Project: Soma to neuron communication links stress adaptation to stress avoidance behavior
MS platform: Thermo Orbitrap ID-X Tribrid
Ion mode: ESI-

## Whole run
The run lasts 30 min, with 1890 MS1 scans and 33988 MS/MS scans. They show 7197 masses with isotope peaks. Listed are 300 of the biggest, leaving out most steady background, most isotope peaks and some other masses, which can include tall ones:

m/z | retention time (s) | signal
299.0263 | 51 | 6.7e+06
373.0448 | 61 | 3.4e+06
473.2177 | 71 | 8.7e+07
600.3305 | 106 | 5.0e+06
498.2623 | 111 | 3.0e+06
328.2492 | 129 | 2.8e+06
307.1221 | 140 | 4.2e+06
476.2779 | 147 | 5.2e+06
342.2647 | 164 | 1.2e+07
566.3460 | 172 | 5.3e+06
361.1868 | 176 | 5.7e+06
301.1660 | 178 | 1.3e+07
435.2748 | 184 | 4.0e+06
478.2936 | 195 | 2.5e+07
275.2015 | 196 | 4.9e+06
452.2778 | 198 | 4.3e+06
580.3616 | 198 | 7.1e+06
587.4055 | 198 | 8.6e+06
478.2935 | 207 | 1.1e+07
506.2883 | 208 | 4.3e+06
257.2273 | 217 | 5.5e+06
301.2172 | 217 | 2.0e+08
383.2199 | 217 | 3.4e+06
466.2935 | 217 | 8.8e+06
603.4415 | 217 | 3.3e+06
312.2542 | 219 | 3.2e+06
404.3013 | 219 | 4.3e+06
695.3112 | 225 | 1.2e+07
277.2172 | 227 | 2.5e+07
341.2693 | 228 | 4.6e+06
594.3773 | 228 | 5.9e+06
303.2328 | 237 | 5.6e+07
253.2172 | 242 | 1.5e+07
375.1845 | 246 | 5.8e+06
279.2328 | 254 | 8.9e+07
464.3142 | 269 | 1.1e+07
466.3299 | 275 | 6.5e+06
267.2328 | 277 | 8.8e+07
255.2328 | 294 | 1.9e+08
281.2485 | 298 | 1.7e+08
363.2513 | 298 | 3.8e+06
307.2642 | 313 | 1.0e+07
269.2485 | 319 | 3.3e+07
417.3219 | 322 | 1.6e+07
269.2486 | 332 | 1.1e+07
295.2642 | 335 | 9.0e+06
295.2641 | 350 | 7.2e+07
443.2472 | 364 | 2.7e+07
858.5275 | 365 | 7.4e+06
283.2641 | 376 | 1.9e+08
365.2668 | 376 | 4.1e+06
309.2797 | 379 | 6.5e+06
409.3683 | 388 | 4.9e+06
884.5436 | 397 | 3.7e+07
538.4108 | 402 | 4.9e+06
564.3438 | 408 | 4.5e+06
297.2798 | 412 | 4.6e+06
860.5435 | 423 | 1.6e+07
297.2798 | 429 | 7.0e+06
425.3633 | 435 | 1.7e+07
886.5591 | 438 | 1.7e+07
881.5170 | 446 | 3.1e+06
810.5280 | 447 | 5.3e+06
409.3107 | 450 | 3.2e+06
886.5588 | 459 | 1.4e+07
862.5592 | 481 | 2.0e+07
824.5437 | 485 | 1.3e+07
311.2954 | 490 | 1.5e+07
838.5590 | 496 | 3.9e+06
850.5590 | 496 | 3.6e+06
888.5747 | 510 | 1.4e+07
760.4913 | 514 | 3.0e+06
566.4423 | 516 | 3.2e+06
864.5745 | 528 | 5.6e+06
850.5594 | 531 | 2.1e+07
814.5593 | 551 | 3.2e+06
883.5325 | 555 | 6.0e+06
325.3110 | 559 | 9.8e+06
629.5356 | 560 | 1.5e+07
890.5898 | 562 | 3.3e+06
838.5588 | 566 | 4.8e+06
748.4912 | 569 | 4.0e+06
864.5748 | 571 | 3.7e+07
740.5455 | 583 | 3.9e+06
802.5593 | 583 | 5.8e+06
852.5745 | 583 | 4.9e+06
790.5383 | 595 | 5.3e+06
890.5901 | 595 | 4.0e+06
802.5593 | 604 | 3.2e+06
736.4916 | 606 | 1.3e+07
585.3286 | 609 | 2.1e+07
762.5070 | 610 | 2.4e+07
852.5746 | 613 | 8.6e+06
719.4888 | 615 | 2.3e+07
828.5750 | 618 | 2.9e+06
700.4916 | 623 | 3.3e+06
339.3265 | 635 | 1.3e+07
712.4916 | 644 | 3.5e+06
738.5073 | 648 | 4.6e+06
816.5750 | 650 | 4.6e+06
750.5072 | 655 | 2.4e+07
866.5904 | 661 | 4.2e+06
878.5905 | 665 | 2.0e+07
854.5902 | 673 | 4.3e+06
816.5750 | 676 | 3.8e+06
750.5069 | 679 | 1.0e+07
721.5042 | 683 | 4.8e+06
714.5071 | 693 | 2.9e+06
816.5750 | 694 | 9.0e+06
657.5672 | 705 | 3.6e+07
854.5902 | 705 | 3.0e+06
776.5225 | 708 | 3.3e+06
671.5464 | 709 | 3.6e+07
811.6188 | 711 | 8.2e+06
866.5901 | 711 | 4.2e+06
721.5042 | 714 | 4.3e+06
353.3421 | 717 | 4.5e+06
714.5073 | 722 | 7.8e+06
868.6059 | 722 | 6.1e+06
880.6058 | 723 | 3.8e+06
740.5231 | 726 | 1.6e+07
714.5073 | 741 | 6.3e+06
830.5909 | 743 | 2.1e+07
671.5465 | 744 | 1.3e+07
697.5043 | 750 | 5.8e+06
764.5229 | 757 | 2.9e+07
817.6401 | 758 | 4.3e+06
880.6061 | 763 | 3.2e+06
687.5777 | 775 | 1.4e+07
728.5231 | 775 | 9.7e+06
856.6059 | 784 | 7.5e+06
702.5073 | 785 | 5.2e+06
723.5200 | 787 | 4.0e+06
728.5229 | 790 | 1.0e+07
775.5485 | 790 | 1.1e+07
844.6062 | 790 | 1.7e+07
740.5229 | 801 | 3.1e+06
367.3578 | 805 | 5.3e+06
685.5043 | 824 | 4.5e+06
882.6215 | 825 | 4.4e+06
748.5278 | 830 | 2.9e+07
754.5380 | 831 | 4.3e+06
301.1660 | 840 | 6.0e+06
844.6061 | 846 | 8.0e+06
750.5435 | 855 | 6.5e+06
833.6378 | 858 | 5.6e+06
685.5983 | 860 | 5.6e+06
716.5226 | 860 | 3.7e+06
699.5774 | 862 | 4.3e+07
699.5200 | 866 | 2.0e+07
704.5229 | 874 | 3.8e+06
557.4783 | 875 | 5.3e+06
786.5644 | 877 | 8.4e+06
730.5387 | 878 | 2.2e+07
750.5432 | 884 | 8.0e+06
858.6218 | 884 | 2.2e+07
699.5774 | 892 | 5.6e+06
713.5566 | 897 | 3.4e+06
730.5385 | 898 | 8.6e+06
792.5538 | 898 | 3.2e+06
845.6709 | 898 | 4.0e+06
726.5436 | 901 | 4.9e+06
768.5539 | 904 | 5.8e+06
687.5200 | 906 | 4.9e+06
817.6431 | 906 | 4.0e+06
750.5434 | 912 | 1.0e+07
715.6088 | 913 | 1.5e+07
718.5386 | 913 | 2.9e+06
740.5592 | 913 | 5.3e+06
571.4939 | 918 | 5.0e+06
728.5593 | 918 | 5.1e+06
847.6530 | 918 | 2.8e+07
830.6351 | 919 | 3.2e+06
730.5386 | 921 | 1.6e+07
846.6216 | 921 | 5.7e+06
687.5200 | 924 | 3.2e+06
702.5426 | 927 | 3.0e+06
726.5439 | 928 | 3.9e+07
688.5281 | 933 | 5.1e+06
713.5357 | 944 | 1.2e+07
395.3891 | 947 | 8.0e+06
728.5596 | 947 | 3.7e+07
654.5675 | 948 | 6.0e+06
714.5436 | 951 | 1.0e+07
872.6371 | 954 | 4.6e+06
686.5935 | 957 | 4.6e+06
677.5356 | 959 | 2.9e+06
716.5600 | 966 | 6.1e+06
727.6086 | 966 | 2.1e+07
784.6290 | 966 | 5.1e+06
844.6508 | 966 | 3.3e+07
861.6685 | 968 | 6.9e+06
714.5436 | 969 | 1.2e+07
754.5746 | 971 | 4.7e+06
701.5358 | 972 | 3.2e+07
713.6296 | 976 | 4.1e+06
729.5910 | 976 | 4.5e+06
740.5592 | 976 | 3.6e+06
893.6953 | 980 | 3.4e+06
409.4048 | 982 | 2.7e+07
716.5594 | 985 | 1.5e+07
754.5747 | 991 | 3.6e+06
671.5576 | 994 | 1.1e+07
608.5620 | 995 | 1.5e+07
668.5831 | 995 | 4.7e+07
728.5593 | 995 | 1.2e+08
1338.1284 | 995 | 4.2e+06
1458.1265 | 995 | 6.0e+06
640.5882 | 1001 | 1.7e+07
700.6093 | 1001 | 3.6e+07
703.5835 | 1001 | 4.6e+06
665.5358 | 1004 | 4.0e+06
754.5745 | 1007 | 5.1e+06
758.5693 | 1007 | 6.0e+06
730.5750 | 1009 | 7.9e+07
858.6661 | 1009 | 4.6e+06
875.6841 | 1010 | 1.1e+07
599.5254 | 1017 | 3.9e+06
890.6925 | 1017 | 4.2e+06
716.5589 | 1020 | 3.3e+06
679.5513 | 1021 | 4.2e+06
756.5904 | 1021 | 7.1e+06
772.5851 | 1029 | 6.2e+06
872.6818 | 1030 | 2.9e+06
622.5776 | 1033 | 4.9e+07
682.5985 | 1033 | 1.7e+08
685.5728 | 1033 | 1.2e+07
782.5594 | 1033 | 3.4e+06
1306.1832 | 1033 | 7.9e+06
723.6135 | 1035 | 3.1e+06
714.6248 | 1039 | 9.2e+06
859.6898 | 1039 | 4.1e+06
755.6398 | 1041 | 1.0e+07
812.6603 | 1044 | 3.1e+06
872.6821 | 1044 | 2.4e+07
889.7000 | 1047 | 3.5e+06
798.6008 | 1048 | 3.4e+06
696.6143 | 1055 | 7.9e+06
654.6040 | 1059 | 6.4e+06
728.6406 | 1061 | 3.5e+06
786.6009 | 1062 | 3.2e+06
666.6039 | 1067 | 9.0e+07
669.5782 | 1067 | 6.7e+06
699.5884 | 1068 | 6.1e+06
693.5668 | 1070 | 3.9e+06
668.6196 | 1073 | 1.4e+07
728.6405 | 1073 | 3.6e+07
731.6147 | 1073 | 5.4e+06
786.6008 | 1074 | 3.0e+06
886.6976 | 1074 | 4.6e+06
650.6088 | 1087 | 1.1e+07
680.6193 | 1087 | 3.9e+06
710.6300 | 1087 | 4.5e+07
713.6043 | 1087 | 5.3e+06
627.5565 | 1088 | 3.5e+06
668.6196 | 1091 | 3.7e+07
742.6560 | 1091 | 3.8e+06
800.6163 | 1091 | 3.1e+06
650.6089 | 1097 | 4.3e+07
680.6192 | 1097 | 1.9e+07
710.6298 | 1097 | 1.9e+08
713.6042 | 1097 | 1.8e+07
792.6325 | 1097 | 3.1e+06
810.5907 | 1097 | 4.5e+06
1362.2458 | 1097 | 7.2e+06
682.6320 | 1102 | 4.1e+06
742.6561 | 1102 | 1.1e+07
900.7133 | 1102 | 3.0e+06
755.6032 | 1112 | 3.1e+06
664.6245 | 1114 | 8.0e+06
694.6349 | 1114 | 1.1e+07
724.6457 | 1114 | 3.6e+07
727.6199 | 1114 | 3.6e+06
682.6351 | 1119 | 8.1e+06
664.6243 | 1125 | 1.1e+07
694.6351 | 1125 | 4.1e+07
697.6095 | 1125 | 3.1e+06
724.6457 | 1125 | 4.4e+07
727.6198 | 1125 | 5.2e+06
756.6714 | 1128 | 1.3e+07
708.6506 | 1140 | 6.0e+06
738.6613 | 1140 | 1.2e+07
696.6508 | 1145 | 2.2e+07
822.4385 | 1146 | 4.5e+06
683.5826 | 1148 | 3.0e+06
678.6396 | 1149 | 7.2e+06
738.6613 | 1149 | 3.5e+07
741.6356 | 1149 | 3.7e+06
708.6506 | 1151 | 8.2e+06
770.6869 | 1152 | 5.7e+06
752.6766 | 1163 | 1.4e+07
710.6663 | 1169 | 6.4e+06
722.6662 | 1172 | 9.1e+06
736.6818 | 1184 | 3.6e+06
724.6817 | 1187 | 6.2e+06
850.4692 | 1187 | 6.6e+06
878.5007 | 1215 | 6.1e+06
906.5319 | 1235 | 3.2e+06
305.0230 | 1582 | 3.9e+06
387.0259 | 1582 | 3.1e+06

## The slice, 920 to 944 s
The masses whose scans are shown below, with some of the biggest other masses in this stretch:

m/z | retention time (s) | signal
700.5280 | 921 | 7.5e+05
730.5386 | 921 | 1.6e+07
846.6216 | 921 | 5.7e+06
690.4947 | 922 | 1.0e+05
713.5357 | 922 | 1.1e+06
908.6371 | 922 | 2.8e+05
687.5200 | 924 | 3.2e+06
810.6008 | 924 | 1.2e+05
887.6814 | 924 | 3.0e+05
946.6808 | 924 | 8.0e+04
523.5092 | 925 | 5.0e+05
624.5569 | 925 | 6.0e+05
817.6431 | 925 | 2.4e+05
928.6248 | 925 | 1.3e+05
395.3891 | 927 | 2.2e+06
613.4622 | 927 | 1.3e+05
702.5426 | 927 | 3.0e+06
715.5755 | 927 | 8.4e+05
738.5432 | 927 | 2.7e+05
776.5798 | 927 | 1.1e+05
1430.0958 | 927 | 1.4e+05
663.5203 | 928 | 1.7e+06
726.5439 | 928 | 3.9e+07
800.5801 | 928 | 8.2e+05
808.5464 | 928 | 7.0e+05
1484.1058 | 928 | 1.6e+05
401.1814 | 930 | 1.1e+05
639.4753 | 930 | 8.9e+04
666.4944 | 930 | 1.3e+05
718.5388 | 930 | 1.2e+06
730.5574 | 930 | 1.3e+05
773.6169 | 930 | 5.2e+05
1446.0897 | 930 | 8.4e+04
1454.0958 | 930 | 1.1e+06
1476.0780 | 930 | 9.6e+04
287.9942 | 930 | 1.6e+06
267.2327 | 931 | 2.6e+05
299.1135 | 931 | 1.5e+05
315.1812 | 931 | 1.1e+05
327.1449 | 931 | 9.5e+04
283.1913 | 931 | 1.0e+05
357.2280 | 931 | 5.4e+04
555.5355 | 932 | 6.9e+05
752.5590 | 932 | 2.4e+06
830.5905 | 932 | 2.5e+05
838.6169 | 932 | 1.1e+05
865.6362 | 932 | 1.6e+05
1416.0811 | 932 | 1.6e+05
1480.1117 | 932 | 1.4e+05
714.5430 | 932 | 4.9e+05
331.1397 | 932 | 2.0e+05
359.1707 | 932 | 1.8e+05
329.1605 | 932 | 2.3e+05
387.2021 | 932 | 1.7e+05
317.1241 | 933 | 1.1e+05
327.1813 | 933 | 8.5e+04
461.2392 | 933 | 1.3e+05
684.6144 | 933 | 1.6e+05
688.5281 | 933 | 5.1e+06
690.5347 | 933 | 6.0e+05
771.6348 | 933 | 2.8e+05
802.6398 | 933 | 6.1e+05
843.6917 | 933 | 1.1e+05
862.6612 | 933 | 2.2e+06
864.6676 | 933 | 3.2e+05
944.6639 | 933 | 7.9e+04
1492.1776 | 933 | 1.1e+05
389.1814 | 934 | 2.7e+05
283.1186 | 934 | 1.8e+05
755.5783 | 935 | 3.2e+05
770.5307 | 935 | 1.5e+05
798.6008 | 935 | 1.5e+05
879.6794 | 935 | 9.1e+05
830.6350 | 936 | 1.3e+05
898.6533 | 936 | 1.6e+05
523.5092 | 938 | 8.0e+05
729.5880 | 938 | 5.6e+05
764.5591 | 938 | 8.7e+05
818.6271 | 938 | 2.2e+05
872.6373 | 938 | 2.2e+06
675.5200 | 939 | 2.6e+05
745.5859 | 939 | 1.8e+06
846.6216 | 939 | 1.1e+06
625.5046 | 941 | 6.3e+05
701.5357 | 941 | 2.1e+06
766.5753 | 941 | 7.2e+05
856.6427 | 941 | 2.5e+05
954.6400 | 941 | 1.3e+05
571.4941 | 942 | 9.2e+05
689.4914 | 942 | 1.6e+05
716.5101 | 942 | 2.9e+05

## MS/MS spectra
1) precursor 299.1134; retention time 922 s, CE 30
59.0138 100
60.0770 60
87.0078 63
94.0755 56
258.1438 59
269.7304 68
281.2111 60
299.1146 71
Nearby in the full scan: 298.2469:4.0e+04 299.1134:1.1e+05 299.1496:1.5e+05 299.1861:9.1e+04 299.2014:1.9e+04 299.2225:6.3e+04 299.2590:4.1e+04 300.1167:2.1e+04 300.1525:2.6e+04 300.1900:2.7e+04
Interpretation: Tentative composition C14H19O7-. This scan alone may not settle the call. The spectrum may be mixed.

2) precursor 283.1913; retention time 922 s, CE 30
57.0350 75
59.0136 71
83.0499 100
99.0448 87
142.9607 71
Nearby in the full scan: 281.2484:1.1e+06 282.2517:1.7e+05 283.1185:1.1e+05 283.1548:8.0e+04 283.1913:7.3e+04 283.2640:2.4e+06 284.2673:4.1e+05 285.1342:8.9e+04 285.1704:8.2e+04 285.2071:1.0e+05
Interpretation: C16H27O4-; most likely C16H28O4 as [M-H]-. No structure assigned. The spectrum may be mixed.
Peaks: 99.0448 = C5H7O2- | 83.0499 = C5H7O- | 59.0136 = C2H3O2- | 57.0350 = C3H5O-

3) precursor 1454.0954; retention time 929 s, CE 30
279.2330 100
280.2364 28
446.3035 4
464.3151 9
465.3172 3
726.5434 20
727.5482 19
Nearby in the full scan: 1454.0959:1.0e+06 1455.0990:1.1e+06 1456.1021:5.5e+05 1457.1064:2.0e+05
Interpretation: Composition C82H155N2O14P2-; not identified further. Likely class: Glycerophospholipids. This ion alone may not settle the call.
Peaks: 464.3151 = C23H47NO6P- | 279.2330 = C18H31O2-

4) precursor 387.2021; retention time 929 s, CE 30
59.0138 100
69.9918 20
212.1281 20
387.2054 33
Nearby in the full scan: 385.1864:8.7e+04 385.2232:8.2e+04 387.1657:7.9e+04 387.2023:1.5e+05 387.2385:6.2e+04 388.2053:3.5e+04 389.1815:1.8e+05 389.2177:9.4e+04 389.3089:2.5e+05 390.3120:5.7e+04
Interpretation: Tentative composition C19H31O8-.
Peaks: 387.2054 = precursor | 59.0138 = C2H3O2-

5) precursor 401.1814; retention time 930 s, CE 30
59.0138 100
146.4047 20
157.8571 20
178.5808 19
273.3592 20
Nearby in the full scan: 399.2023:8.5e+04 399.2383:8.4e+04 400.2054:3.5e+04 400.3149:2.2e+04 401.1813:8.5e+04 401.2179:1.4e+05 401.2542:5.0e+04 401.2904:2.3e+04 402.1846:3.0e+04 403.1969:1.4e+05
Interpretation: Composition C19H29O9-; not identified further. This scan alone may not settle the call. The spectrum may be mixed.
Peaks: 59.0138 = C2H3O2-

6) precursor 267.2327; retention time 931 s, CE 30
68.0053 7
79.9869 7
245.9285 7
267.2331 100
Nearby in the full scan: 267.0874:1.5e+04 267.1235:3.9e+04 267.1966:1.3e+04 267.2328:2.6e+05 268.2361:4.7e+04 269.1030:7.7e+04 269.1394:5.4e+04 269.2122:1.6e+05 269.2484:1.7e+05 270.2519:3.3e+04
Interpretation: Tentative composition C17H31O2-. This scan alone may not settle the call.

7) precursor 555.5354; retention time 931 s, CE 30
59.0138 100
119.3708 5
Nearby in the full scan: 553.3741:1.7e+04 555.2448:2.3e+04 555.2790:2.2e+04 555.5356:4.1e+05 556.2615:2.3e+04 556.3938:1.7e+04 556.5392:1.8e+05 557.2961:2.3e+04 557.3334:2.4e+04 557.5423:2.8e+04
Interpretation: Tentative composition C35H71O4-. This scan alone may not settle the call.
Peaks: 59.0138 = C2H3O2-

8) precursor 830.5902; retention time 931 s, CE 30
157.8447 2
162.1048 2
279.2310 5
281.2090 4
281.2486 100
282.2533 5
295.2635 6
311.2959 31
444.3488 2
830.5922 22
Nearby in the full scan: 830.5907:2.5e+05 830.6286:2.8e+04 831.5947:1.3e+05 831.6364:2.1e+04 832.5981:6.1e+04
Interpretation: C45H85NO10P-; most likely C44H84NO8P as [M+HCOO]-. No structure assigned. This scan alone may not settle the call.
Peaks: 830.5922 = precursor | 311.2959 = C20H39O2- | 295.2635 = C19H35O2- | 281.2486 = C18H33O2-

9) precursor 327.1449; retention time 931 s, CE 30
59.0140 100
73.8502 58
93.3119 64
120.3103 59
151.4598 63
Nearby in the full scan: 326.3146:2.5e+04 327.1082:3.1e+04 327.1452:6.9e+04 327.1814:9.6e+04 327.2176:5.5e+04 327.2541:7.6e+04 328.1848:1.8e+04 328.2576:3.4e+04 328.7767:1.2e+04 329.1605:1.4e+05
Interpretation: Tentative composition C16H23O7-. This scan alone may not settle the call. The spectrum may be mixed.

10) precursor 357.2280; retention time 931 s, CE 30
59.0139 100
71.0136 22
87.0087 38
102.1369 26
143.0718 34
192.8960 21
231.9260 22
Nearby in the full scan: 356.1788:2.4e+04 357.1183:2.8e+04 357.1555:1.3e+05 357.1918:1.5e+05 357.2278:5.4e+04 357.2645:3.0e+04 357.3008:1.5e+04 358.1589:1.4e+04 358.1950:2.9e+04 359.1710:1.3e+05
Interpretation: Tentative composition C19H33O6-. The spectrum may be mixed.
Peaks: 143.0718 = C7H11O3- | 87.0087 = C3H3O3- | 71.0136 = C3H3O2- | 59.0139 = C2H3O2-

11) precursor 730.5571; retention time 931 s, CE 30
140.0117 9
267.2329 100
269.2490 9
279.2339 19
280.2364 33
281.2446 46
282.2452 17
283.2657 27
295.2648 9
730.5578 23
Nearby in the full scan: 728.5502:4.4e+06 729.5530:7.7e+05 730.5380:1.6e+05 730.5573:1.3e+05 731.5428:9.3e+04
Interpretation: Tentative composition C41H79NO7P-. The selected precursor is its M+2 isotope peak. The spectrum may be mixed.

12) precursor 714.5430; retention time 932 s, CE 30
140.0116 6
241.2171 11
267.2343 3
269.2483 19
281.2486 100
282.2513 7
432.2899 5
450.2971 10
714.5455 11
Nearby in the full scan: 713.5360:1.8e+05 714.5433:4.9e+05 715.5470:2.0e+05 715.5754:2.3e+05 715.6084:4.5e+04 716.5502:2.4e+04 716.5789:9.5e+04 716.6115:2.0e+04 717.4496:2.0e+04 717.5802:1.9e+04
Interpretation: C40H77NO7P-; most likely C40H78NO7P as [M-H]-. No structure assigned.
Peaks: 714.5455 = precursor | 281.2486 = C18H33O2- | 269.2483 = C17H33O2- | 241.2171 = C15H29O2- | 140.0116 = C2H7NO4P-

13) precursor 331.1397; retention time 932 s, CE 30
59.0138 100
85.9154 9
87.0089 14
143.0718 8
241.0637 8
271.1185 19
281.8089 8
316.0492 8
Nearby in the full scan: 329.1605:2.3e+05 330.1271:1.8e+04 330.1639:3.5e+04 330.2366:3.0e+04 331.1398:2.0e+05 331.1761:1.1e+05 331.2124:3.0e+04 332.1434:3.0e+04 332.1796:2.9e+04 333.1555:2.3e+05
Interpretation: Composition C15H23O8-; not identified further.
Peaks: 271.1185 = C13H19O6- loss of C2H4O2 | 143.0718 = C7H11O3- | 87.0089 = C3H3O3- | 59.0138 = C2H3O2-

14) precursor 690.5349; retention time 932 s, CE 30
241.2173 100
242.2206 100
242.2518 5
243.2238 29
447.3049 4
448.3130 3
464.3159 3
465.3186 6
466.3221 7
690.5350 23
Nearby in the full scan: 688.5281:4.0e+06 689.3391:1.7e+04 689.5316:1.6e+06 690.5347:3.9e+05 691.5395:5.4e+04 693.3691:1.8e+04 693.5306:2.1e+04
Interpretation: Tentative composition C38H75NO7P-. The selected precursor is its M+2 isotope peak.

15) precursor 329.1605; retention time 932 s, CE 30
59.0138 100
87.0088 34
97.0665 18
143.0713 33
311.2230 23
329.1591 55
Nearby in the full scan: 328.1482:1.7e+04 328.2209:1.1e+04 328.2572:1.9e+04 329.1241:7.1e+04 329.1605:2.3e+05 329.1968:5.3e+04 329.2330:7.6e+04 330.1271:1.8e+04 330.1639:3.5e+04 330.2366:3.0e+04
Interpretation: Tentative composition C16H25O7-. This scan alone may not settle the call.
Peaks: 329.1591 = precursor | 143.0713 = C7H11O3- | 97.0665 = C6H9O- | 87.0088 = C3H3O3- | 59.0138 = C2H3O2-

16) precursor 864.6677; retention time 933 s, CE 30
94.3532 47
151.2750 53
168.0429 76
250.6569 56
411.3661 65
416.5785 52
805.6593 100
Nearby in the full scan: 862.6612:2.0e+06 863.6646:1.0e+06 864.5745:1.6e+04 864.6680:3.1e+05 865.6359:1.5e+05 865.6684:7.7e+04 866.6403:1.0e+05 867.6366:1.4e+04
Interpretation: Tentative composition C47H92NO12-. The selected precursor is its M+2 isotope peak.

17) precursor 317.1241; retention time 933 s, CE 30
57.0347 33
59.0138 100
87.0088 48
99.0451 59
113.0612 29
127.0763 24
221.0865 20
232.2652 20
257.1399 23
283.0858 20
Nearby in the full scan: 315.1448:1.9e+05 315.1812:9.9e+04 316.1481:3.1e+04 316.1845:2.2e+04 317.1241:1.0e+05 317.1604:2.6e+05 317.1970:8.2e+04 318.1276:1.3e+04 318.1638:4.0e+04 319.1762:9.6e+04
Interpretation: Tentative composition C14H21O8-. The spectrum may be mixed.
Peaks: 127.0763 = C7H11O2- | 113.0612 = C6H9O2- | 99.0451 = C5H7O2- | 87.0088 = C3H3O3- | 59.0138 = C2H3O2- | 57.0347 = C3H5O-

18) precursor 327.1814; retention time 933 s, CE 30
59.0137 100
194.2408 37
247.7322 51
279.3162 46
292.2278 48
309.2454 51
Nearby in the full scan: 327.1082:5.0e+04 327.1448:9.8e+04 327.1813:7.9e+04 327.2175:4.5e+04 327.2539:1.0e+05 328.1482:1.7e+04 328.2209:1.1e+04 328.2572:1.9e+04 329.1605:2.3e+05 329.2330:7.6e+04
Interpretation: Tentative composition C17H27O6-. This scan alone may not settle the call. The spectrum may be mixed.

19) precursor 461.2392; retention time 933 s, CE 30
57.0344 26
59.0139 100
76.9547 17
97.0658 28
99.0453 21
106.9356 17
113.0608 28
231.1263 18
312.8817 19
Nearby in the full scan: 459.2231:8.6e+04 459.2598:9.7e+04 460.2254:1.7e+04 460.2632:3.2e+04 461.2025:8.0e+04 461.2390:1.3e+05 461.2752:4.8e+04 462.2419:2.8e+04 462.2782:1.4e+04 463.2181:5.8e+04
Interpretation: Tentative composition C22H37O10-.
Peaks: 113.0608 = C6H9O2- | 99.0453 = C5H7O2- | 97.0658 = C6H9O- | 59.0139 = C2H3O2- | 57.0344 = C3H5O-

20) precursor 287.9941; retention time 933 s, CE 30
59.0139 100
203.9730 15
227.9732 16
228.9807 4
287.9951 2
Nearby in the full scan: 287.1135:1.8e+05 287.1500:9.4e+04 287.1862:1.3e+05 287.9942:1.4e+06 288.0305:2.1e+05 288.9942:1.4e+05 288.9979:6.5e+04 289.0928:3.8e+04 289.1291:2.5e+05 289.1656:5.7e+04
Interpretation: Precursor loses C2H4O2 to 227.9732. Tentative formulas, best first: C8H8N3O5P2-, score 0.67; C6H11NO8PS-, score 0.13. Top candidate: [M-H]- of C8H9N3O5P2. Assuming C8H8N3O5P2-: assigned product ions: 227.9732 C6H4N3O3P2-, 203.9730 C4H4N3O3P2-, 59.0139 C2H3O2-. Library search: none.

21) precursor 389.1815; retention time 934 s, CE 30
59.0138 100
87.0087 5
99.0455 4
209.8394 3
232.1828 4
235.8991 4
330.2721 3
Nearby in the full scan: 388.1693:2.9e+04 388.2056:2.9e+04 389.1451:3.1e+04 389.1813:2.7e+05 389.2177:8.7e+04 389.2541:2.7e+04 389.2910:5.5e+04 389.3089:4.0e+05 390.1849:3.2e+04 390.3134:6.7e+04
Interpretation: Composition C18H29O9-; not identified further.
Peaks: 99.0455 = C5H7O2- | 87.0087 = C3H3O3- | 59.0138 = C2H3O2-

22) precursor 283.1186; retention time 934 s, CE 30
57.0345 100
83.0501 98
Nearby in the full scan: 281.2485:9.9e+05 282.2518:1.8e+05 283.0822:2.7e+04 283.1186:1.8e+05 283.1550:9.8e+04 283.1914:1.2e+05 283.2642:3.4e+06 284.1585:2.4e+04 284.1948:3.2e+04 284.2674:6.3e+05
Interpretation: Tentative composition C14H19O6-. The spectrum may be mixed.
Peaks: 83.0501 = C5H7O- | 57.0345 = C3H5O-

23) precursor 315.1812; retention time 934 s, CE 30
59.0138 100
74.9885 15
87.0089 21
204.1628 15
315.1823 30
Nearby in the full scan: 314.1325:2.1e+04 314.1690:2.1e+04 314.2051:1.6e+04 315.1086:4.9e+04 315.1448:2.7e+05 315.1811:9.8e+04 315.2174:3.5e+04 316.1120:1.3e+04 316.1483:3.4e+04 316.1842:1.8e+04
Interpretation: Tentative composition C16H27O6-. The spectrum may be mixed.
Peaks: 315.1823 = precursor | 87.0089 = C3H3O3- | 59.0138 = C2H3O2-

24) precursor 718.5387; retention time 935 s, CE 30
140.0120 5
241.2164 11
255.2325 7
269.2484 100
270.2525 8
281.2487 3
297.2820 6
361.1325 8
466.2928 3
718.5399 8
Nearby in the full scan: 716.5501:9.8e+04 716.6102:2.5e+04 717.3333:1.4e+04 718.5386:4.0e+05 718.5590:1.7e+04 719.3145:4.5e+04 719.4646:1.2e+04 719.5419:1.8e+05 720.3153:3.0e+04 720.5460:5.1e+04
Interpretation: PE 17:0_17:0, C39H78NO8P, [M-H]-; phosphatidylethanolamine by its class-specific fragments. The spectrum gives chain length, not branching or attachment site.
Peaks: 718.5399 = precursor | 269.2484 = C17H33O2- | 255.2325 = C16H31O2- | 241.2164 = C15H29O2- | 140.0120 = C2H7NO4P-

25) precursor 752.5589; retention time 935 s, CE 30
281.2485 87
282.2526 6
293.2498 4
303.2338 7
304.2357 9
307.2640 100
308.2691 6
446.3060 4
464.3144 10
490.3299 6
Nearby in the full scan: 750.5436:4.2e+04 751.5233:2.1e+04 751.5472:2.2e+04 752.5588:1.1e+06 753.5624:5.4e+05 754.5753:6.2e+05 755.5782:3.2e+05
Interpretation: C43H79NO7P-; most likely C43H80NO7P as [M-H]-. No structure assigned. Likely class: Glycerophospholipids.
Peaks: 490.3299 = C25H49NO6P- | 464.3144 = C23H47NO6P- | 307.2640 = C20H35O2- | 303.2338 = C20H31O2- | 281.2485 = C18H33O2-

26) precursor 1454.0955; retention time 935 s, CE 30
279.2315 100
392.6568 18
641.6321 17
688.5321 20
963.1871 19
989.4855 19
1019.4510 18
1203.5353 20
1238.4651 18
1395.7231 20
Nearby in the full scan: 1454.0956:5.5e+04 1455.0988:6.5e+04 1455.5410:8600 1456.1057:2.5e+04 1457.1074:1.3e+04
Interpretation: Composition C82H155N2O14P2-; not identified further. This ion alone may not settle the call. Much of the strong signal is not assigned to this ion.

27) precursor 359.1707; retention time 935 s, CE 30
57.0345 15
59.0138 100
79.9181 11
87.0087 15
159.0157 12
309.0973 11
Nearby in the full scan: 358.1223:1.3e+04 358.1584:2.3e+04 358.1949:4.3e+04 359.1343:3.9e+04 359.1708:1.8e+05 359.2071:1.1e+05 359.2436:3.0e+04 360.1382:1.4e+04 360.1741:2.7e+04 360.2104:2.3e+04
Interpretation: Composition C17H27O8-; not identified further.
Peaks: 87.0087 = C3H3O3- | 59.0138 = C2H3O2- | 57.0345 = C3H5O-

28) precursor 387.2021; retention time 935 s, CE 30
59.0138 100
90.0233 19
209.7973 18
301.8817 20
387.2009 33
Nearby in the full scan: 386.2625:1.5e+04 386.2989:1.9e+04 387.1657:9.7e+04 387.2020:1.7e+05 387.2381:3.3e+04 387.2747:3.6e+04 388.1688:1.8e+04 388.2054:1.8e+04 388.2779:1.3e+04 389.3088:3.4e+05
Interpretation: Tentative composition C19H31O8-.
Peaks: 387.2009 = precursor | 59.0138 = C2H3O2-

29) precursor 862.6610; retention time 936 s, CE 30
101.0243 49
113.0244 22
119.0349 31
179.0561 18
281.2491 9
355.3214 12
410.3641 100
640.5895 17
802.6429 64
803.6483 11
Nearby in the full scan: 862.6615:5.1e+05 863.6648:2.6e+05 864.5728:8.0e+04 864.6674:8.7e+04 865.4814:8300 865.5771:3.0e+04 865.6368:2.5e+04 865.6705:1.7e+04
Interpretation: C47H92NO12-; most likely C45H89NO10 as [M+CH3COO]-. No structure assigned.
Peaks: 802.6429 = C45H88NO10- loss of C2H4O2 | 640.5895 = C39H78NO5- | 410.3641 = C25H48NO3- | 355.3214 = C22H43O3- | 281.2491 = C18H33O2- | 179.0561 = C6H11O6- | 119.0349 = C4H7O4- | 113.0244 = C5H5O3- | 101.0243 = C4H5O3-

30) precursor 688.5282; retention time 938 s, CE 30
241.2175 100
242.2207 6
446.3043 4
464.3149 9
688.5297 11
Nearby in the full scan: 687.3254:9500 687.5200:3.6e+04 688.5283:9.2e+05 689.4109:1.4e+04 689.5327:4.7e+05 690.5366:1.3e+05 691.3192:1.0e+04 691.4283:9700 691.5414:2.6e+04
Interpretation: Composition C38H75NO7P-; not identified further. Likely class: Glycerophospholipids.
Peaks: 688.5297 = precursor | 464.3149 = C23H47NO6P- | 446.3043 = C23H45NO5P- | 241.2175 = C15H29O2-

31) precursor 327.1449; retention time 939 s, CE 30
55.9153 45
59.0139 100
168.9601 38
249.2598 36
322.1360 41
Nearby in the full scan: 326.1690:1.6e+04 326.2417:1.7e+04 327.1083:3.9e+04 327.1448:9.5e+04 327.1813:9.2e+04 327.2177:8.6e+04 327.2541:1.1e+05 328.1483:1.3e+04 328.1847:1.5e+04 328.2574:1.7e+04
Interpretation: Tentative composition C16H23O7-. This scan alone may not settle the call. The spectrum may be mixed.

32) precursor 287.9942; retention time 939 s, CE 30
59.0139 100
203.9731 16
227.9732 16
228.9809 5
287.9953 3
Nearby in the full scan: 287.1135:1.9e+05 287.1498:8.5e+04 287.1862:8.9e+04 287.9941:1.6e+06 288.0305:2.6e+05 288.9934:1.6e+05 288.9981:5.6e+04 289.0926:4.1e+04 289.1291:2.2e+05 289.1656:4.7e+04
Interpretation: The ion is best explained as C6H11NO8PS-.
Peaks: 287.9953 = precursor | 227.9732 = C4H7NO6PS- loss of C2H4O2 | 203.9731 = C2H7NO6PS- loss of C4H4O2 | 59.0139 = C2H3O2-

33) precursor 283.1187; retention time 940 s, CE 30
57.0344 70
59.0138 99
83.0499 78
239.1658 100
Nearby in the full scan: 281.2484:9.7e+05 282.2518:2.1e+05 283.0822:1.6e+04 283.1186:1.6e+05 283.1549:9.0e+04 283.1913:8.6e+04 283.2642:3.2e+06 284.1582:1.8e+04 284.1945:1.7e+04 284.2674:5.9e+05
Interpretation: Tentative composition C14H19O6-. This scan alone may not settle the call. The spectrum may be mixed.
Peaks: 83.0499 = C5H7O- | 59.0138 = C2H3O2- | 57.0344 = C3H5O-

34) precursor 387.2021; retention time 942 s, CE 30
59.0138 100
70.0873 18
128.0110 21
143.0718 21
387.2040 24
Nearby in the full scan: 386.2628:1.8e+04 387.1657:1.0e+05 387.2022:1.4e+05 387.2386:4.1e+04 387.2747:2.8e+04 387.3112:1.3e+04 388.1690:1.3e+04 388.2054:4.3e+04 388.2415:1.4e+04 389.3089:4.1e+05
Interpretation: Tentative composition C19H31O8-. The spectrum may be mixed.
Peaks: 387.2040 = precursor | 143.0718 = C7H11O3- | 128.0110 = C5H4O4-• | 59.0138 = C2H3O2-

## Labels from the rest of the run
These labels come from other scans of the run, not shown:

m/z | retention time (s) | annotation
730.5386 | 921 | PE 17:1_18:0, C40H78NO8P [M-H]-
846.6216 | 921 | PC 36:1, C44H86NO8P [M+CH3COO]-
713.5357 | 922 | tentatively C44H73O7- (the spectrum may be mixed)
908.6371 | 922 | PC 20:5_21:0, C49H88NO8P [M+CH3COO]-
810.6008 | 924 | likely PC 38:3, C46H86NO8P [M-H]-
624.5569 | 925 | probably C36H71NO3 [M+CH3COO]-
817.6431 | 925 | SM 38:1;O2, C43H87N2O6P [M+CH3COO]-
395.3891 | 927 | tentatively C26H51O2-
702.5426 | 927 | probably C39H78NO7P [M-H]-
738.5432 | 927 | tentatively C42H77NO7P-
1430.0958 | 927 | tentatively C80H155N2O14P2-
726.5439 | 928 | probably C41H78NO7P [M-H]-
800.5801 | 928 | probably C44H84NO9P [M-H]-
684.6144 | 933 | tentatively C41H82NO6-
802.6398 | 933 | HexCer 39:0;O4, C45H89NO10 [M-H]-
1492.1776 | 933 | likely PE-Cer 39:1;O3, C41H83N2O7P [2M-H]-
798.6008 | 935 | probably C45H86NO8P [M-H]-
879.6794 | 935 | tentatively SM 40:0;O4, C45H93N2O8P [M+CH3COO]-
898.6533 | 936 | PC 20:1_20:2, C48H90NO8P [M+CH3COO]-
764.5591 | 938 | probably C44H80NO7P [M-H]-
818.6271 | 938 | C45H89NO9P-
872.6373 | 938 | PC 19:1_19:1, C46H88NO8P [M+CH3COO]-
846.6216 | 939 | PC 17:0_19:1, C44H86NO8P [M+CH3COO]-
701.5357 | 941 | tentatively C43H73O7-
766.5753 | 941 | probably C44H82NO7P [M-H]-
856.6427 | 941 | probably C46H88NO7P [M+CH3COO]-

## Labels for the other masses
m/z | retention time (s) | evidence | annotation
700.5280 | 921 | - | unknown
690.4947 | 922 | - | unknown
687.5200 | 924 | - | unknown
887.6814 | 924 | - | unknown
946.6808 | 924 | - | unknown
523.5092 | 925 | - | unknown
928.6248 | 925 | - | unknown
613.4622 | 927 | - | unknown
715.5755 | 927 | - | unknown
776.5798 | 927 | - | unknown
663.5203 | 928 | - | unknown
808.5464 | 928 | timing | probably [M-H+CH3COONa]- of the molecule that gives 726.5439 (C41H78NO7P)
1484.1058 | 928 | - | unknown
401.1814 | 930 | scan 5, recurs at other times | probably C19H29O9- (the spectrum may be mixed) (perhaps background, or a peak's tail)
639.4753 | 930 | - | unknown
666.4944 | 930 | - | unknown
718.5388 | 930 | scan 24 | PE 17:0_17:0, C39H78NO8P [M-H]-
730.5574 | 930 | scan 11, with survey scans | probably an isotope peak of 726.5439
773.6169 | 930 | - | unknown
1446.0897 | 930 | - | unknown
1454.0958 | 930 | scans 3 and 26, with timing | probably [2M-H]- of the molecule that gives 726.5439 (C41H78NO7P)
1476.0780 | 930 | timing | probably [2M+Na-2H]- of the molecule that gives 726.5439 (C41H78NO7P)
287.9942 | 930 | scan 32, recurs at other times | C6H11NO8PS- (perhaps background, or a peak's tail)
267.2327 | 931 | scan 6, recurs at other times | tentatively C17H31O2- (perhaps background, or a peak's tail)
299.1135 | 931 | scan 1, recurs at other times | tentatively C14H19O7- (the spectrum may be mixed) (perhaps background, or a peak's tail)
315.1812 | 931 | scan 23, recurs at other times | tentatively C16H27O6- (the spectrum may be mixed) (perhaps background, or a peak's tail)
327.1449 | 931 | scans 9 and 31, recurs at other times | tentatively C16H23O7- (the spectrum may be mixed) (perhaps background, or a peak's tail)
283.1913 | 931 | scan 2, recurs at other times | probably C16H28O4 [M-H]- (the spectrum may be mixed) (perhaps background, or a peak's tail)
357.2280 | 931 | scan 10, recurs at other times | tentatively C19H33O6- (the spectrum may be mixed) (perhaps background, or a peak's tail)
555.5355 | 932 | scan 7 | tentatively C35H71O4-
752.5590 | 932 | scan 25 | probably C43H80NO7P [M-H]-
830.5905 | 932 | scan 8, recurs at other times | probably C44H84NO8P [M+HCOO]- (perhaps background, or a peak's tail)
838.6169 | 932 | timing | probably [M+Cl]- of the molecule that gives 802.6398 (HexCer 39:0;O4)
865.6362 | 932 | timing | probably [M+NO3]- of the molecule that gives 802.6398 (HexCer 39:0;O4)
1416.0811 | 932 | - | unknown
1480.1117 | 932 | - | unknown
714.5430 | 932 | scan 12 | probably C40H78NO7P [M-H]-
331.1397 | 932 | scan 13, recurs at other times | C15H23O8- (perhaps background, or a peak's tail)
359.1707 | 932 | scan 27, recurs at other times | C17H27O8- (perhaps background, or a peak's tail)
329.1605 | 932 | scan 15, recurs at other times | tentatively C16H25O7- (perhaps background, or a peak's tail)
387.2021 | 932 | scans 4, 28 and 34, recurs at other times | tentatively C19H31O8- (perhaps background, or a peak's tail)
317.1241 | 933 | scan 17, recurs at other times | tentatively C14H21O8- (the spectrum may be mixed) (perhaps background, or a peak's tail)
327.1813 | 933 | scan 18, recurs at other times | tentatively C17H27O6- (the spectrum may be mixed) (perhaps background, or a peak's tail)
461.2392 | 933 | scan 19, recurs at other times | tentatively C22H37O10- (perhaps background, or a peak's tail)
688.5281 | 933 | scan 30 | C38H75NO7P-
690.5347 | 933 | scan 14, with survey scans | probably an isotope peak of 688.5281
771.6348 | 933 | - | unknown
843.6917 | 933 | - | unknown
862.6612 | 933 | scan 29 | probably C45H89NO10 [M+CH3COO]-
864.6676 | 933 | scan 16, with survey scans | probably an isotope peak of 862.6612
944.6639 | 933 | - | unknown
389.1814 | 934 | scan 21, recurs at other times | C18H29O9- (perhaps background, or a peak's tail)
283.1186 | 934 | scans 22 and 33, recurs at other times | tentatively C14H19O6- (the spectrum may be mixed) (perhaps background, or a peak's tail)
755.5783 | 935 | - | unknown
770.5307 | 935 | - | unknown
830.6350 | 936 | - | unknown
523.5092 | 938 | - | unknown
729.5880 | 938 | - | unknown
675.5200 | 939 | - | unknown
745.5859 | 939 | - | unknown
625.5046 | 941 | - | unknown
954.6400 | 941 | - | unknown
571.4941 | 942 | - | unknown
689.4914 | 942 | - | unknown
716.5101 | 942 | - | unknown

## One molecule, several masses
- At 928 s, 4 masses probably come from one molecule, C41H78NO7P: 726.5439 [M-H]-, 808.5464 [M-H+CH3COONa]-, 1454.0958 [2M-H]- and 1476.0780 [2M+Na-2H]-.
- At 933 s, 3 masses probably come from one molecule, HexCer 39:0;O4 (C45H89NO10): 802.6398 [M-H]-, 838.6169 [M+Cl]- and 865.6362 [M+NO3]-.